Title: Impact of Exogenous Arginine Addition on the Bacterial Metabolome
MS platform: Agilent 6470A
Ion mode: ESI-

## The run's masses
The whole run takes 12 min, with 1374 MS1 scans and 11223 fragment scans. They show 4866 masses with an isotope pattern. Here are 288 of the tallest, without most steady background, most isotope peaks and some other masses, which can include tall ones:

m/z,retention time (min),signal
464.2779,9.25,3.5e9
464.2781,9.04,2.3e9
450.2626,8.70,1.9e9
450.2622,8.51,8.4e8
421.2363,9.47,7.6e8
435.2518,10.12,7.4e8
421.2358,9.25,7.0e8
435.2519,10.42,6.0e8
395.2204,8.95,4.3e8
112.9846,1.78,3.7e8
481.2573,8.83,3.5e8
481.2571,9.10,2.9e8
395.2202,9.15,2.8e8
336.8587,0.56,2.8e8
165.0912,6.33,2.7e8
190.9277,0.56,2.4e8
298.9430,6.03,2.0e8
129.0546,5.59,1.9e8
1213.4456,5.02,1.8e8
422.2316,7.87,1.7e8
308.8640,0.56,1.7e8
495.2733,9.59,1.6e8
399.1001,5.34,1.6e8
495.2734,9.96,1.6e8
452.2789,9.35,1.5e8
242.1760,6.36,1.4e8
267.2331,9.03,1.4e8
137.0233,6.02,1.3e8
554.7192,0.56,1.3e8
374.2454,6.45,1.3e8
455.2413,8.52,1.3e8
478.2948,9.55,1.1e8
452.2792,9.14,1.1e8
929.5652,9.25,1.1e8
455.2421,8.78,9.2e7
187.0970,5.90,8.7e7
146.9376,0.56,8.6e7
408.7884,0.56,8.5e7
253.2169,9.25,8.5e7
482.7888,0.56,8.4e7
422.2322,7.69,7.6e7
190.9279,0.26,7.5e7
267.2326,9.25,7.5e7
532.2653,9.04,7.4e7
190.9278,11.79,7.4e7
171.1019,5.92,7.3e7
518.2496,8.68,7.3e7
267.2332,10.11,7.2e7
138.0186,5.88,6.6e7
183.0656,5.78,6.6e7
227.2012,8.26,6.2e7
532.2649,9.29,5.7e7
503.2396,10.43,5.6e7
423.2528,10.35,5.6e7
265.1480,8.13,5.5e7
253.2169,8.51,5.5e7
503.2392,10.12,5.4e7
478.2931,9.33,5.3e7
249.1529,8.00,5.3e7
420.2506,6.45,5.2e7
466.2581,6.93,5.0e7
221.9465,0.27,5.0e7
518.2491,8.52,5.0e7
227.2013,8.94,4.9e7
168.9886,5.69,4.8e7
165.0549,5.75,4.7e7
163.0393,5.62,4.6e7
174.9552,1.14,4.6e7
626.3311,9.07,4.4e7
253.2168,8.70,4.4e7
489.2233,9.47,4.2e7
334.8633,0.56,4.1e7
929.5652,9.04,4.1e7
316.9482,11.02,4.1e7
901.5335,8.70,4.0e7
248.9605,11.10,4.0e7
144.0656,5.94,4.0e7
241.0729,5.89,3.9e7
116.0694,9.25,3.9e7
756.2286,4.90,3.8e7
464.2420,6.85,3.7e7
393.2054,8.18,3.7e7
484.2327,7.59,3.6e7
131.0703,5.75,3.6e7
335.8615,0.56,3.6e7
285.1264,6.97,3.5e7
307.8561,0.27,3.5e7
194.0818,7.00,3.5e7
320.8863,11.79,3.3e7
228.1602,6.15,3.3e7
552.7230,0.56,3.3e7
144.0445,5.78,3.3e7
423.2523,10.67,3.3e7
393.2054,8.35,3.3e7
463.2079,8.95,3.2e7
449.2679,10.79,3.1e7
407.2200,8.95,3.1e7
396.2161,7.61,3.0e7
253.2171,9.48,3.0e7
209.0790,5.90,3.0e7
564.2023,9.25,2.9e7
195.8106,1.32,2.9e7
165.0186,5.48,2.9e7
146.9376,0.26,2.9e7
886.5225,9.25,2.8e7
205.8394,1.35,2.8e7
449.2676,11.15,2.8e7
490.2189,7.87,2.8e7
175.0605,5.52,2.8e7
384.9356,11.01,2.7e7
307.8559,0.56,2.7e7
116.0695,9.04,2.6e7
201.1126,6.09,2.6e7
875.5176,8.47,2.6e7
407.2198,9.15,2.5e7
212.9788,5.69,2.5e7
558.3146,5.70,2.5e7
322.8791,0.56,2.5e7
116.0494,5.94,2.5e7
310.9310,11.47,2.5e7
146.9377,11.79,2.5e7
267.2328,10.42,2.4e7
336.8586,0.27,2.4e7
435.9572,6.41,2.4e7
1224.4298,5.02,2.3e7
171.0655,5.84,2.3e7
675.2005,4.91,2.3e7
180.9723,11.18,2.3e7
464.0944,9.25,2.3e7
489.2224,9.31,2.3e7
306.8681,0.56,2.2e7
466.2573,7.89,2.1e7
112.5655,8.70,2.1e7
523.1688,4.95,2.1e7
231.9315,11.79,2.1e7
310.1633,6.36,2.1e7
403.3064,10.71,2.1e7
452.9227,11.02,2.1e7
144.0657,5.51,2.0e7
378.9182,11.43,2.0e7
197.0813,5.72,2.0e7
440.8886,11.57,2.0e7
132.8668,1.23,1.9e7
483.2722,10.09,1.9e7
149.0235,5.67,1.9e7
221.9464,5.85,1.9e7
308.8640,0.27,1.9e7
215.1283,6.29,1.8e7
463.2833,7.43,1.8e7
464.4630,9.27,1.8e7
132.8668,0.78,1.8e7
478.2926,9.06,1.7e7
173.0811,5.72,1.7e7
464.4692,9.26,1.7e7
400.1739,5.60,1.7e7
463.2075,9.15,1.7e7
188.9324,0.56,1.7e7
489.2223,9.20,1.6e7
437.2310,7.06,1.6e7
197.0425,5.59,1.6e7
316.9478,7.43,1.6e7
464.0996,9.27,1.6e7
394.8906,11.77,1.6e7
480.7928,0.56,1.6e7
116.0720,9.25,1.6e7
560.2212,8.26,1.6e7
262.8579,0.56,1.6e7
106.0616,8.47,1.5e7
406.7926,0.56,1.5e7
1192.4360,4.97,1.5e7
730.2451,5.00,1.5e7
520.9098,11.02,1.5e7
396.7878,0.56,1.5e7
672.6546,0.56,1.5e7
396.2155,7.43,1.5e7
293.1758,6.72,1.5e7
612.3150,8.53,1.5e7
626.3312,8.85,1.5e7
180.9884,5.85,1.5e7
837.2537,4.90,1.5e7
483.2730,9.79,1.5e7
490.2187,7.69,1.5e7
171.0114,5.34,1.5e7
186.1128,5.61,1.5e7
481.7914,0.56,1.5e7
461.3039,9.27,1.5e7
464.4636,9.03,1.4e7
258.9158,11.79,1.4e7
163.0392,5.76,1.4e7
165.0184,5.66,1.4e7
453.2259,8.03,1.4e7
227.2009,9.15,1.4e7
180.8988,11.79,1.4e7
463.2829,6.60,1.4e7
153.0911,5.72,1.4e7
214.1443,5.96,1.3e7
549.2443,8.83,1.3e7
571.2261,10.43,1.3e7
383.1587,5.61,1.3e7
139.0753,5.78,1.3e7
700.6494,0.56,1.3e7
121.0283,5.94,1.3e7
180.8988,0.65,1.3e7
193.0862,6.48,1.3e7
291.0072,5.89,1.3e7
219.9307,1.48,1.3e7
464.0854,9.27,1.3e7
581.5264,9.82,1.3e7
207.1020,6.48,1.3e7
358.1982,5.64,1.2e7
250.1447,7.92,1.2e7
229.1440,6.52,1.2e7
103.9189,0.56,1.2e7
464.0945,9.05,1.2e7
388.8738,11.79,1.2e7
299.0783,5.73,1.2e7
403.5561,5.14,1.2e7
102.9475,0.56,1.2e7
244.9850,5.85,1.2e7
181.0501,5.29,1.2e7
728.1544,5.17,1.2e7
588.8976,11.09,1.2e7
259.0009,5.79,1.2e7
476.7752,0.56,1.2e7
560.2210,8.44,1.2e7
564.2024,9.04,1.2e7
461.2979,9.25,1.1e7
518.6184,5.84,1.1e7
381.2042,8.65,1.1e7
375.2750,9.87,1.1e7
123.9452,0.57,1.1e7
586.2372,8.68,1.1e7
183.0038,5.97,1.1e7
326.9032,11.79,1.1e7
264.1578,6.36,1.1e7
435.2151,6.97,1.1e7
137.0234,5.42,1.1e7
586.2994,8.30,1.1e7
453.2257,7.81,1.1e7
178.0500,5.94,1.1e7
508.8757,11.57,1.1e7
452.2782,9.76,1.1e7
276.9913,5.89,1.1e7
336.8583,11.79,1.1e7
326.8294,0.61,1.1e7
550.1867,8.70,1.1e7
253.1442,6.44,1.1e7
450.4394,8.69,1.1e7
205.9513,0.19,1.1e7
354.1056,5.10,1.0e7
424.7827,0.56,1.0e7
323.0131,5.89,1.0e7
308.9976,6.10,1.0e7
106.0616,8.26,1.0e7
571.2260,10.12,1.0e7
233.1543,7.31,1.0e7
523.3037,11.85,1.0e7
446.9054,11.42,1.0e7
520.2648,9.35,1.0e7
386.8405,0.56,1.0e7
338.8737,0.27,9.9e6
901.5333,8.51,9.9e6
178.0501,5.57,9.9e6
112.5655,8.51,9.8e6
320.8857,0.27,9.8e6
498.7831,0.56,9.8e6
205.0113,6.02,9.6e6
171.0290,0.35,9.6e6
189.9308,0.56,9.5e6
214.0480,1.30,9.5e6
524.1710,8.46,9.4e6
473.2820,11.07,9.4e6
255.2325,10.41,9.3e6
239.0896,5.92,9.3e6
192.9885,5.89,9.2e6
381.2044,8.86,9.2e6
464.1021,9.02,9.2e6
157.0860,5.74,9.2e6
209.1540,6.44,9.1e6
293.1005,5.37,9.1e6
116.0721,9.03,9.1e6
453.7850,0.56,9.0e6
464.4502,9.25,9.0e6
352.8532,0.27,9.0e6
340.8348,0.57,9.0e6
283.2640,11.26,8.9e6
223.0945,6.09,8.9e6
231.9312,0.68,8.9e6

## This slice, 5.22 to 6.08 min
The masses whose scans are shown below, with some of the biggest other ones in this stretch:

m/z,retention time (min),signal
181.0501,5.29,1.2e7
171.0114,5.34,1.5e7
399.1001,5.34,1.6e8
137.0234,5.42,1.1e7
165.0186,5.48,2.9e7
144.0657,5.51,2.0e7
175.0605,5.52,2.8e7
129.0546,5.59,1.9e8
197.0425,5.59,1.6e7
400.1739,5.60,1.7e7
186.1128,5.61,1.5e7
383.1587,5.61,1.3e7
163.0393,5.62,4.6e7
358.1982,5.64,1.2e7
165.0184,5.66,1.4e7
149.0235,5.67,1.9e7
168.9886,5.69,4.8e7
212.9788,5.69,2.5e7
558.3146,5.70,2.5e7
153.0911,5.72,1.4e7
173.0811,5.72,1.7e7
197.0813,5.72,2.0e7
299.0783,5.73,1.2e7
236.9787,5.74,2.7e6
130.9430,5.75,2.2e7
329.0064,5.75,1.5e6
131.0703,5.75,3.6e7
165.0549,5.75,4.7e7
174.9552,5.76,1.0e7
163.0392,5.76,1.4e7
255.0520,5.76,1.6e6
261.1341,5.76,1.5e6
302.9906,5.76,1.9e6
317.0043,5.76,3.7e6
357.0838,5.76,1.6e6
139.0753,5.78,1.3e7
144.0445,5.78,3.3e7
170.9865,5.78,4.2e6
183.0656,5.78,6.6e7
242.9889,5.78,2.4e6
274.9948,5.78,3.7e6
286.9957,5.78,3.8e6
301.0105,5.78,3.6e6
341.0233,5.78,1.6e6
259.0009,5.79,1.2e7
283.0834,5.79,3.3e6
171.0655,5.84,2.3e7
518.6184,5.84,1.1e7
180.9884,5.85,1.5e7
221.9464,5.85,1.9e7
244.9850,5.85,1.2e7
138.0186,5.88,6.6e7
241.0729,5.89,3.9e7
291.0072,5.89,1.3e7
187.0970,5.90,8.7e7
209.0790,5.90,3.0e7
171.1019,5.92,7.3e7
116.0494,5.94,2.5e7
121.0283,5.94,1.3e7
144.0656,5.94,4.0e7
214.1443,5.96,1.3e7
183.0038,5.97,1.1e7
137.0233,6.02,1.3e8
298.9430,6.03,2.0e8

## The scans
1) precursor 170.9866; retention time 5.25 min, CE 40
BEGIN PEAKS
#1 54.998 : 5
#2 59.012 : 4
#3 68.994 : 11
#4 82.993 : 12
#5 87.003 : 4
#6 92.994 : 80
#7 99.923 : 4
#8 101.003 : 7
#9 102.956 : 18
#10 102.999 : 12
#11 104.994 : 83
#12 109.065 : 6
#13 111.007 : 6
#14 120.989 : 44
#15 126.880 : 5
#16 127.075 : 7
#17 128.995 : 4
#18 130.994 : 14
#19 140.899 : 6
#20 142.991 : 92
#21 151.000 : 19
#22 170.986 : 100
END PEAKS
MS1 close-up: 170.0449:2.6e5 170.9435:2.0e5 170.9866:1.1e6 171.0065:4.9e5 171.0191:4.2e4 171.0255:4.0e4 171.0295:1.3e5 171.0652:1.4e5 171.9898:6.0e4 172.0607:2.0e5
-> Best ion formula, uncertain: C5F5O-. A better scan would help confirm this. The spectrum may be mixed.
Annotated peaks:
  170.986 C5F5O- precursor
  142.991 C4F5- loss of CO
  120.989 C4F3O- loss of CF2
  104.994 C4F3- loss of CF2O
  92.994 C3F3- loss of C2F2O
  82.993 C4FO- loss of CF4
  68.994 CF3-
  54.998 C3F-
Structure candidates for C5HF5O [M-H]-, most likely first:
  0.05 3,4,4,5,5-pentafluorocyclopent-2-en-1-one, O=C1C=C(F)C(F)(F)C1(F)F
  0.03 2,3,4,5,6-pentafluoro-2H-pyran, FC1=C(F)C(F)=C(F)C(F)O1
  0.03 O=C1C(F)=CC(F)(F)C1(F)F (in silico)
  0.89 not listed

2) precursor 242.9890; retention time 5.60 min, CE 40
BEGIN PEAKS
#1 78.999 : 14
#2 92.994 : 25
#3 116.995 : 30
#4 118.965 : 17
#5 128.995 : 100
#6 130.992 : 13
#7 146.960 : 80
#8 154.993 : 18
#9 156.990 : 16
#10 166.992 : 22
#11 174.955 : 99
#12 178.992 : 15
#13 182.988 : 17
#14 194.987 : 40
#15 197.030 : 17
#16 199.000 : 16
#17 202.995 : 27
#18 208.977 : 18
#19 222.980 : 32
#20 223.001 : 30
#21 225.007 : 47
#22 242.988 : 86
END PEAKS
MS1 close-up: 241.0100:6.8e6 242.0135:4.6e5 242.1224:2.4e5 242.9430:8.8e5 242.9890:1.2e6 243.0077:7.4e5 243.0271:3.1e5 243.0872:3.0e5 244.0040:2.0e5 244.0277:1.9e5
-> Best ion formula, uncertain: C8H2F5O3-. The selected precursor is its M+2 isotope peak. The spectrum may be mixed.

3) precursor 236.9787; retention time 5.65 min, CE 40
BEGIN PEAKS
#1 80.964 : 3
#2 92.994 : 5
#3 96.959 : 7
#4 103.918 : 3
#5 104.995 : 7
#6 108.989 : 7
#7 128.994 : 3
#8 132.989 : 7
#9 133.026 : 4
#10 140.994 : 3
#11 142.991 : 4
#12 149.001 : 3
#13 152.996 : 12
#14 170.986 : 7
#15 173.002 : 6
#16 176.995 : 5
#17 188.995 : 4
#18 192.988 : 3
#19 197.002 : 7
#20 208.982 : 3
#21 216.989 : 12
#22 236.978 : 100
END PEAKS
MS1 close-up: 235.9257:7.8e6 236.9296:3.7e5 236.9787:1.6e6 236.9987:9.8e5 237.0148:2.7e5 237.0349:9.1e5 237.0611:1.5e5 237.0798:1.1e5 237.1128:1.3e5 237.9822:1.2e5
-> Best ion formula, uncertain: C6F7O2-. Another ion of the same compound would help confirm this. The spectrum may be mixed.

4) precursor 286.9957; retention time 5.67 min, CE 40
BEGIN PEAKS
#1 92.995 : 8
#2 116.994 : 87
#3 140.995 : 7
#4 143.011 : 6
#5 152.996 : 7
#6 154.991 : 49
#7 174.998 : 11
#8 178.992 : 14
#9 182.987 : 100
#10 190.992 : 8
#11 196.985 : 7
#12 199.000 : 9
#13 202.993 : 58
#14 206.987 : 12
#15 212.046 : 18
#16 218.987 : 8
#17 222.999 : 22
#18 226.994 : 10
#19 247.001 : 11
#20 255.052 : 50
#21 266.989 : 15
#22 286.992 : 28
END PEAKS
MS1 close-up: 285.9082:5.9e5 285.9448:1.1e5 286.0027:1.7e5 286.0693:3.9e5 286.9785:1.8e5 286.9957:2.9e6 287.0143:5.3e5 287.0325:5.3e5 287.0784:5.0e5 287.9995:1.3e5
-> Best ion formula, uncertain: C9H4F5O5-. Another ion of the same compound would help confirm this.
Annotated peaks:
  266.989 C9H3F4O5- loss of HF
  190.992 C8F5- loss of CH4O5
  178.992 C7F5-
  174.998 C7H2F3O2-
  116.994 C5F3-
  92.995 C3F3-

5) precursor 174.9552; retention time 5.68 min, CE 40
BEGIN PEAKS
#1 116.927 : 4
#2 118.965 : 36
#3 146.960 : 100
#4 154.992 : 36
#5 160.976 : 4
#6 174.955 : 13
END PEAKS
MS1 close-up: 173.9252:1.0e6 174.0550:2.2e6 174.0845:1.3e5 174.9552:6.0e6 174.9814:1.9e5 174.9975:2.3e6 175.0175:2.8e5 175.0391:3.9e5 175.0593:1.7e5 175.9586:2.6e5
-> Likely inorganic or metal-containing ion.

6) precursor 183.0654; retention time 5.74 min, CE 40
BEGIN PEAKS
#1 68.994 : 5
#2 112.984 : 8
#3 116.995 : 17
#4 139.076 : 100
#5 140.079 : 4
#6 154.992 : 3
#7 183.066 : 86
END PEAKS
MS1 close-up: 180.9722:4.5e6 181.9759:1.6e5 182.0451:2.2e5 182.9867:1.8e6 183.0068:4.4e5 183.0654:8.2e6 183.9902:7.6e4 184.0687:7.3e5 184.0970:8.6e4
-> Best ion formula, uncertain: C9H11O4-.
Annotated peaks:
  183.066 C9H11O4- precursor
  139.076 C8H11O2- loss of CO2

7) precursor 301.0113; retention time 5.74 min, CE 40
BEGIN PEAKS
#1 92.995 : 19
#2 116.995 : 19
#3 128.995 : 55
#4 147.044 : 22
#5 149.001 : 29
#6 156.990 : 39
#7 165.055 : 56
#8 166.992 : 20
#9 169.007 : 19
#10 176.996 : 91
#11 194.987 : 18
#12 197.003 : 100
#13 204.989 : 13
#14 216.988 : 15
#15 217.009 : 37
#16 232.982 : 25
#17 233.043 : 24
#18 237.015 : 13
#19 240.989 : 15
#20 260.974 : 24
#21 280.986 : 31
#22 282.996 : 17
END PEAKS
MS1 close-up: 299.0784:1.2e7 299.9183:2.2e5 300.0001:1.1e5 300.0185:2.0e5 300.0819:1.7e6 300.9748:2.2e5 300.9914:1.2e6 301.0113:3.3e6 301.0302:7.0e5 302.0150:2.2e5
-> Neutral losses: C2H4O2 to 240.989.

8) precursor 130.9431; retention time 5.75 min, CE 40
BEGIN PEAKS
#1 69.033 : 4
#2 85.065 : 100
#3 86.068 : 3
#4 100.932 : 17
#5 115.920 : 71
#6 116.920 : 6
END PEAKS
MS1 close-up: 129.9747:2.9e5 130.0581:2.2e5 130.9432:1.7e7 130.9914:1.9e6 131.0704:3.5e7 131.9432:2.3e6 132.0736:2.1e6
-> Likely inorganic or metal-containing ion. The spectrum may be mixed.

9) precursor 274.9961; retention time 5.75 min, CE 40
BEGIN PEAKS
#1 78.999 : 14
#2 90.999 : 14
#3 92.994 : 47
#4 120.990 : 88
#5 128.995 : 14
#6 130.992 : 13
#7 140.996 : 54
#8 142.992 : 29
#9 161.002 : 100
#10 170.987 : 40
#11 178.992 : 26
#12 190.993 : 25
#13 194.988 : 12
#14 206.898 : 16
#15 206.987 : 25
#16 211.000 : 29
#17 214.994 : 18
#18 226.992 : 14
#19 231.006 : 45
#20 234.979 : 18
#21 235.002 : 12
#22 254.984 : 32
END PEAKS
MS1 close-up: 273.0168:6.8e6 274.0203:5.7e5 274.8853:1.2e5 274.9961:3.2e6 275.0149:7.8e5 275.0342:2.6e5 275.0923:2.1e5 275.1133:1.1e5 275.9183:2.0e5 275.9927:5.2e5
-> Neutral losses: CO2 to 231.006, CH4S to 226.992.

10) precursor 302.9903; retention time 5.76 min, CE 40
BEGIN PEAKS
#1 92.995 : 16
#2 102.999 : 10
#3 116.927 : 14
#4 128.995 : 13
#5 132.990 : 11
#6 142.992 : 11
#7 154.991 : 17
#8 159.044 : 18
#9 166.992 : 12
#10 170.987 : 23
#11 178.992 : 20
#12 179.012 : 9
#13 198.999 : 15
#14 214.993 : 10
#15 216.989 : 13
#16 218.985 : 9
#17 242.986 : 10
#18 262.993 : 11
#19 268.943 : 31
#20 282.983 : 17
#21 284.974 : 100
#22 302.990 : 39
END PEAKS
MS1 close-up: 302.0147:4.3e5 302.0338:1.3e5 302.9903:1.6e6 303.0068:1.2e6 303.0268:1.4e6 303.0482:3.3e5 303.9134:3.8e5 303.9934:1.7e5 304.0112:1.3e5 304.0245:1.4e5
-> Not annotated. The spectrum may be mixed.

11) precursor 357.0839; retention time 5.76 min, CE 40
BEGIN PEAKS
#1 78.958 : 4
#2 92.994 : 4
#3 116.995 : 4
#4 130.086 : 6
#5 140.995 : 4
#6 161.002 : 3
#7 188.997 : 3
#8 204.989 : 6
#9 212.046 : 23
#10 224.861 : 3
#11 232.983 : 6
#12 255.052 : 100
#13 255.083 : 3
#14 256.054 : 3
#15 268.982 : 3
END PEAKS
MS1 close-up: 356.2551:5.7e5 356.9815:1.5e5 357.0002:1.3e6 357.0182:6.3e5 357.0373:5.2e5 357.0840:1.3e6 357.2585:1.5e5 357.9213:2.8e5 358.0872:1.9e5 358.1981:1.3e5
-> Ranked ion formulas (unconfirmed): C14H18N2O7P-, score 0.53. Top candidate: [M-H]- of C14H19N2O7P. If C14H18N2O7P-: peaks explained: 232.983 C7H6O7P-, 212.046 C9H11NO3P-, 204.989 C6H6O6P-, 130.086 C6H12NO2-. The spectrum may be mixed.

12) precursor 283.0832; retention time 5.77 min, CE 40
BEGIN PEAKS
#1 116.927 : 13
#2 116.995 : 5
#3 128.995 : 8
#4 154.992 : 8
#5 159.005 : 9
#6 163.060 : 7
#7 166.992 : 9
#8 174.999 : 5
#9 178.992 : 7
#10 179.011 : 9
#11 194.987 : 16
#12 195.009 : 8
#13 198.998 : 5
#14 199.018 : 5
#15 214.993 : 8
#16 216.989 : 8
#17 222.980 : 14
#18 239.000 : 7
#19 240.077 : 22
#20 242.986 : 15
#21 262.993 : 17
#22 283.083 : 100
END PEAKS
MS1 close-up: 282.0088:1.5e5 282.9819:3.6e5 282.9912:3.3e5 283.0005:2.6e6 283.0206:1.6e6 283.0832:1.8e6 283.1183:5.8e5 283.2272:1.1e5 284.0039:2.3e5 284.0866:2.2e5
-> Composition C14H11N4O3-; not identified further. The spectrum may be mixed.

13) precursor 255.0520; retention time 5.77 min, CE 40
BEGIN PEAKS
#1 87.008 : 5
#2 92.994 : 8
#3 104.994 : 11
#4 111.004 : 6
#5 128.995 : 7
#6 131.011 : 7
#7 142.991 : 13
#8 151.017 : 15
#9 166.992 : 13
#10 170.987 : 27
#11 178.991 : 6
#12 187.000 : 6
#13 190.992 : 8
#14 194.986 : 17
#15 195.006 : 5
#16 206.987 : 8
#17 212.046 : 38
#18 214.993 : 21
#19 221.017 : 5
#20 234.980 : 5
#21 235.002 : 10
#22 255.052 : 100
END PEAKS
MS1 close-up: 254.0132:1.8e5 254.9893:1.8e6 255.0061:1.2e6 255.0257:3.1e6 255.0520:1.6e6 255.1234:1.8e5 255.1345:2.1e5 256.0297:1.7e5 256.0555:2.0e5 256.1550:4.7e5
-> C12H7N4O3-; most likely C12H8N4O3 as [M-H]-. No structure assigned. The spectrum may be mixed.

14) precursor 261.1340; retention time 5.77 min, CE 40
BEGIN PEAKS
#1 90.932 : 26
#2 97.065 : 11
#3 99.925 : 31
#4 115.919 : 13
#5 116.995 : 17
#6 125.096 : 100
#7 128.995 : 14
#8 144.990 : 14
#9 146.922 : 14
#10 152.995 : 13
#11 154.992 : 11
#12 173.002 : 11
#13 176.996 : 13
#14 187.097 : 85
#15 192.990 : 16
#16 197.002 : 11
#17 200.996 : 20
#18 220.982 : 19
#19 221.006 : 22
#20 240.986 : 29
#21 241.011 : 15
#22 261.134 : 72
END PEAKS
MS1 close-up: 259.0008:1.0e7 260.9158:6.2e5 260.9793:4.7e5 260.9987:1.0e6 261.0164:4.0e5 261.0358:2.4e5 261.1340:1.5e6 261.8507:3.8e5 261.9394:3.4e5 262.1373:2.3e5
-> Composition C12H21O6-; not identified further. The spectrum may be mixed.

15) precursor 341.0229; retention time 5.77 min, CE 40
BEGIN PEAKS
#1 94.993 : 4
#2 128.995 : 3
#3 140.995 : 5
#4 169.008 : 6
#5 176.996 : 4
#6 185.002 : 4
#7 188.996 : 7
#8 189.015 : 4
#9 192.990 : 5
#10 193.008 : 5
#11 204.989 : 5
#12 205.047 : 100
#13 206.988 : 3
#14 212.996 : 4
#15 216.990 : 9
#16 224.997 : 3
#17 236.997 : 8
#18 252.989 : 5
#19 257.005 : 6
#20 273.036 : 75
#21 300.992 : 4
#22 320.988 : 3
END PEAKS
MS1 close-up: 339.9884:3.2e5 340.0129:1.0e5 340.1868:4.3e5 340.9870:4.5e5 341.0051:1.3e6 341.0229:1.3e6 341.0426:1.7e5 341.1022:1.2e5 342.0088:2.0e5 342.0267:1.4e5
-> Ranked ion formulas (unconfirmed): C15H14ClO5S-, score 0.20. The spectrum may be mixed.

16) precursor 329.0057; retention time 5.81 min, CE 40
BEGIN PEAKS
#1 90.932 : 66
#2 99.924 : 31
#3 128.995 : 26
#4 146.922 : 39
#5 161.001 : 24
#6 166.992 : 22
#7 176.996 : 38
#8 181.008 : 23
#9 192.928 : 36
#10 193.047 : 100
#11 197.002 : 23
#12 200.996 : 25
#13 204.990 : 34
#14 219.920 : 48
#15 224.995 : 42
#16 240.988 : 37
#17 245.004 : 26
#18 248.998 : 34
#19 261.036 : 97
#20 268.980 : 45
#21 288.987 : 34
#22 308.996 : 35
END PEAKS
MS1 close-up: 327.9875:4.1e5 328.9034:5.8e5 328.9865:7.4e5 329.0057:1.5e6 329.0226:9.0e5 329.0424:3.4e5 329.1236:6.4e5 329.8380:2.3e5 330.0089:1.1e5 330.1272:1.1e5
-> Likely metal adduct ion. The spectrum may be mixed.

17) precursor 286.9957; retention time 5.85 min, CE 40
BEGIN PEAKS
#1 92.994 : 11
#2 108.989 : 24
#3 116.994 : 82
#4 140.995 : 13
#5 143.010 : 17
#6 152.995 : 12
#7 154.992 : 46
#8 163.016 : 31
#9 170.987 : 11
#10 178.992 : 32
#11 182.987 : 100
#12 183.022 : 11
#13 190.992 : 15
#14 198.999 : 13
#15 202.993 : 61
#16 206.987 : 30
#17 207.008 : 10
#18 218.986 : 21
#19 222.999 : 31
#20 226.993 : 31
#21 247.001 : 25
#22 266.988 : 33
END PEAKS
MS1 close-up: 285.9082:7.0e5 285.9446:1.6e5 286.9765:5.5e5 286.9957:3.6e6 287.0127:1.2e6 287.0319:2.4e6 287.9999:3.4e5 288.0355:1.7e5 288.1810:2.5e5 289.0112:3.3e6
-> Best ion formula, uncertain: C9H4F5O5-. Another ion of the same compound would help confirm this. The spectrum may be mixed.
Annotated peaks:
  266.988 C9H3F4O5- loss of HF
  222.999 C8H3F4O3- loss of CHFO2
  206.987 C8F5O- loss of CH4O4
  190.992 C8F5- loss of CH4O5
  178.992 C7F5-
  143.010 C7H2F3-
  116.994 C5F3-
  108.989 C3F3O-
  92.994 C3F3-

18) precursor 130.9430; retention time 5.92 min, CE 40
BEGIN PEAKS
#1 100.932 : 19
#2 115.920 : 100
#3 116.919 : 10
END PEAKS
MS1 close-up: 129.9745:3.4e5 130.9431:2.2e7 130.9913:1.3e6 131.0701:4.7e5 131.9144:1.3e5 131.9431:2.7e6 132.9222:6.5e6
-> Likely inorganic or metal-containing ion.

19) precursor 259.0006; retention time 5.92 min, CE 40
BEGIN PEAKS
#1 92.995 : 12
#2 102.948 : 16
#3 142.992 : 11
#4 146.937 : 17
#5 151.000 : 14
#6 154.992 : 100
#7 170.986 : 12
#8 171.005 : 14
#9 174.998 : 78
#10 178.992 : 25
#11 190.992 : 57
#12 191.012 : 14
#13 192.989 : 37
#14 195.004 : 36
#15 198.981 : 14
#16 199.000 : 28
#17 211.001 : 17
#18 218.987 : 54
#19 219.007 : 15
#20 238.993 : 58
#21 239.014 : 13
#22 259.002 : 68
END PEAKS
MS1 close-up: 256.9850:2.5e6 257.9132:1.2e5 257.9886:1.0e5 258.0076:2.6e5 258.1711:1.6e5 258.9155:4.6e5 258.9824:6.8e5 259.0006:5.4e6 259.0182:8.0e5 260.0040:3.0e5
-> Neutral losses: HF to 238.993.

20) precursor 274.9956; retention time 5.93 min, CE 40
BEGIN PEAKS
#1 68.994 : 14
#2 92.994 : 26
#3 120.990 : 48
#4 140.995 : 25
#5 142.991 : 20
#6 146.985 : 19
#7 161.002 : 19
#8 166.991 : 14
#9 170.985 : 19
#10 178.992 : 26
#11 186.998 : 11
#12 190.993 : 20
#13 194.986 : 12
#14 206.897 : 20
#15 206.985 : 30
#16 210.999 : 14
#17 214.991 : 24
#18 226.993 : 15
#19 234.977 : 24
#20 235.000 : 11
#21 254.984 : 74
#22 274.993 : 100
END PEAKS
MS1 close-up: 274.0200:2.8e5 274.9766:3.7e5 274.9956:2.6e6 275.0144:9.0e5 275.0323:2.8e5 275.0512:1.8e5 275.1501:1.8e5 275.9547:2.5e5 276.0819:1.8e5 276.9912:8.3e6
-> Best ion formula, uncertain: C9H2F7O2-.
Annotated peaks:
  274.993 C9H2F7O2- precursor
  254.984 C9HF6O2- loss of HF
  120.990 C4F3O-
  92.994 C3F3-
  68.994 CF3-

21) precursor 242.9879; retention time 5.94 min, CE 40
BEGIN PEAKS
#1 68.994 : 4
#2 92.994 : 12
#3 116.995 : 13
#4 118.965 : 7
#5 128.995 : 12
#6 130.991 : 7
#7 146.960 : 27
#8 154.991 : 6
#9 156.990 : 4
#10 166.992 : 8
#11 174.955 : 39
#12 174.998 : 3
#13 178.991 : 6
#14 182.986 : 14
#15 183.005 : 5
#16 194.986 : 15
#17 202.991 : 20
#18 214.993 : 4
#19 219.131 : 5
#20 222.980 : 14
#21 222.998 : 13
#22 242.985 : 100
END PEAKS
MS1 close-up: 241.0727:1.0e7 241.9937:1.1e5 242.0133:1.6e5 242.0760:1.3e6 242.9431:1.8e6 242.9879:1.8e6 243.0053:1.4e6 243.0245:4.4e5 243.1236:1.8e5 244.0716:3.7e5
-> Neutral losses: HF to 222.980, CH4S to 194.986. The spectrum may be mixed.

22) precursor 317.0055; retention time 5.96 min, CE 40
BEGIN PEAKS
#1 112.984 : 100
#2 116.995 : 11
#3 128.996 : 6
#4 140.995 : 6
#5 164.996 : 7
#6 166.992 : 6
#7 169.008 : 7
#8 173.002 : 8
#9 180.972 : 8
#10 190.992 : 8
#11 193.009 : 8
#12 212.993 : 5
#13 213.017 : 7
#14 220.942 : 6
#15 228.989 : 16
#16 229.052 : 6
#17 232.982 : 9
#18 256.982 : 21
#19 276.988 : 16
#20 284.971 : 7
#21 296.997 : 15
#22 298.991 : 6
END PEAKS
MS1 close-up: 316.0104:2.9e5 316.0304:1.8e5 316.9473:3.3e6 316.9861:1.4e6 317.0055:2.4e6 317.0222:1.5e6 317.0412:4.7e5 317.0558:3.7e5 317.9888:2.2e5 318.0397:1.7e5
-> Ranked ion formulas (unconfirmed): C11H4F3N2O6-, score 0.62. If C11H4F3N2O6-: assigned product ions: 213.017 C10H4F3O2-, 180.972 C5F3O4-, 166.992 C3HF2N2O4-. The spectrum may be mixed.

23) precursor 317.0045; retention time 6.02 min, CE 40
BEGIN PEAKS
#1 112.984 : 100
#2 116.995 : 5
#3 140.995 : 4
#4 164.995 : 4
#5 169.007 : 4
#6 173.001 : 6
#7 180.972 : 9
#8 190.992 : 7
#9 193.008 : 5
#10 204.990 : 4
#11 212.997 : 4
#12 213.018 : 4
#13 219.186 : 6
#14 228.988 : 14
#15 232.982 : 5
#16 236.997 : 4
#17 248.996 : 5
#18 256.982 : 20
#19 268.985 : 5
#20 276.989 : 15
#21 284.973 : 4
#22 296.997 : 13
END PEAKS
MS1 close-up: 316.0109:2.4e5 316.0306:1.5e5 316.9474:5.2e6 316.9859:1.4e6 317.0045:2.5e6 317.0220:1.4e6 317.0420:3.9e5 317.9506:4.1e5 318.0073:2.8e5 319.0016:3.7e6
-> Ranked ion formulas (unconfirmed): C11H4F3N2O6-, score 0.65. If C11H4F3N2O6-: fragment formulas: 213.018 C10H4F3O2-, 204.990 C5H2FN2O6-, 180.972 C5F3O4-. The spectrum may be mixed.

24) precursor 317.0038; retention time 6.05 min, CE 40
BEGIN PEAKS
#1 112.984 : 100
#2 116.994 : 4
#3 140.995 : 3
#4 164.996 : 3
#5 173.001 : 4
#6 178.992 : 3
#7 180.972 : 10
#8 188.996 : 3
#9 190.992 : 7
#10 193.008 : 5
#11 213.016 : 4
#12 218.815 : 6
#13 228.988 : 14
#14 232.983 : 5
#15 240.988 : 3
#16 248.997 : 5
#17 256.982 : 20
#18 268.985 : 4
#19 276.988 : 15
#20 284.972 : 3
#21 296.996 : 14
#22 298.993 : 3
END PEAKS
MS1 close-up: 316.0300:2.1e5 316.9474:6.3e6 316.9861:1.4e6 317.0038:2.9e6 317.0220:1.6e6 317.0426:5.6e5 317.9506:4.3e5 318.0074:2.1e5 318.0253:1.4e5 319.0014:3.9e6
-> No annotation. The spectrum may be mixed.

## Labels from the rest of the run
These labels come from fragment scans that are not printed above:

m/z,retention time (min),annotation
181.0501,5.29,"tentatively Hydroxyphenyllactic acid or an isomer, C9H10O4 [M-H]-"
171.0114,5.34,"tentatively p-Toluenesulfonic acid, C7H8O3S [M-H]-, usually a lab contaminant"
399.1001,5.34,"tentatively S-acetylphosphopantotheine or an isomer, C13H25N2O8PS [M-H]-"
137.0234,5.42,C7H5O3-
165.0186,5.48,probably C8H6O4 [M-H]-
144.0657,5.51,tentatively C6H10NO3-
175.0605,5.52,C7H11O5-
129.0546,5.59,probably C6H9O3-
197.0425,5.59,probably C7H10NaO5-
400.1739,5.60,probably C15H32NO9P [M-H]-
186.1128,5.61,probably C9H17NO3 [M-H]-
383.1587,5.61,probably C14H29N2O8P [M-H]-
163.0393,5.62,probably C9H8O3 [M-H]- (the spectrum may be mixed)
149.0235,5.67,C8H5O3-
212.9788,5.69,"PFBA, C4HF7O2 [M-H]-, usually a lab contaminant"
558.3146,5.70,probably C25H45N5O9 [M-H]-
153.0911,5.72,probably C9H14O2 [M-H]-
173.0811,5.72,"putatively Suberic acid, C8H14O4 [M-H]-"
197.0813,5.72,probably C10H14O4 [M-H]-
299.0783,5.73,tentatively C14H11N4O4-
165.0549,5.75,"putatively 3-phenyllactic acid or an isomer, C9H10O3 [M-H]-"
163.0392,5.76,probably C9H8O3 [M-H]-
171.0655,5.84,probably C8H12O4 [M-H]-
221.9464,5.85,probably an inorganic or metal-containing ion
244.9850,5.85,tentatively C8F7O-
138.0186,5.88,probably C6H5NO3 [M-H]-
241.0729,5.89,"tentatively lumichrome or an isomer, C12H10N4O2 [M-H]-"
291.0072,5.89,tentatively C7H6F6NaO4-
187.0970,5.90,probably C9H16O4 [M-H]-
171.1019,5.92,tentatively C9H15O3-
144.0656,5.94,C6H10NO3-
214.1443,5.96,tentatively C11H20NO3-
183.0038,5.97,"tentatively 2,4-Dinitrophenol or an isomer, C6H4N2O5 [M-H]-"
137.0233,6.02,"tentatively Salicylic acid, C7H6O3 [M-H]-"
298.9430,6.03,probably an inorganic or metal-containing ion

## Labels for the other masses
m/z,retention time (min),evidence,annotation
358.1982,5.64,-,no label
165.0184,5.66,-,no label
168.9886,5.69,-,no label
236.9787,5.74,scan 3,tentatively C6F7O2- (the spectrum may be mixed)
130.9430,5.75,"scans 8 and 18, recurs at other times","probably an inorganic or metal-containing ion (perhaps background, or a peak's tail)"
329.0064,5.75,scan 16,probably a metal adduct ion
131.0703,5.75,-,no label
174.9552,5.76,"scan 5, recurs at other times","probably an inorganic or metal-containing ion (perhaps background, or a peak's tail)"
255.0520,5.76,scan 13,probably C12H8N4O3 [M-H]- (the spectrum may be mixed)
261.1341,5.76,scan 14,probably C12H21O6- (the spectrum may be mixed)
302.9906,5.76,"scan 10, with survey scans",probably an isotope peak of 300.9911
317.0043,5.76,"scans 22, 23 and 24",no label
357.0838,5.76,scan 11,no label
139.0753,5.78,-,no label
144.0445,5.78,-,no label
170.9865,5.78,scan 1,tentatively C5F5O- (the spectrum may be mixed)
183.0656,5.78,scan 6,tentatively C9H11O4-
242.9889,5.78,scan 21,no label
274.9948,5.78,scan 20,tentatively C9H2F7O2-
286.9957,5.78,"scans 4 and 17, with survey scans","probably an isotope peak of 284.9975, and not the ion that its scan alone suggests"
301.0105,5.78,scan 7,no label
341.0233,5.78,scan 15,no label
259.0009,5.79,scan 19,no label
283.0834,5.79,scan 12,probably C14H11N4O3- (the spectrum may be mixed)
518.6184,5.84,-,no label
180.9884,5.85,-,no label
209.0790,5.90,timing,probably [M+Na-2H]- of the molecule that gives 187.0970 (C9H16O4)
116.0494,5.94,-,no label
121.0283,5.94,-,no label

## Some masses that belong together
- At 5.90 min, 2 masses probably come from one molecule, C9H16O4: 187.0970 [M-H]- and 209.0790 [M+Na-2H]-.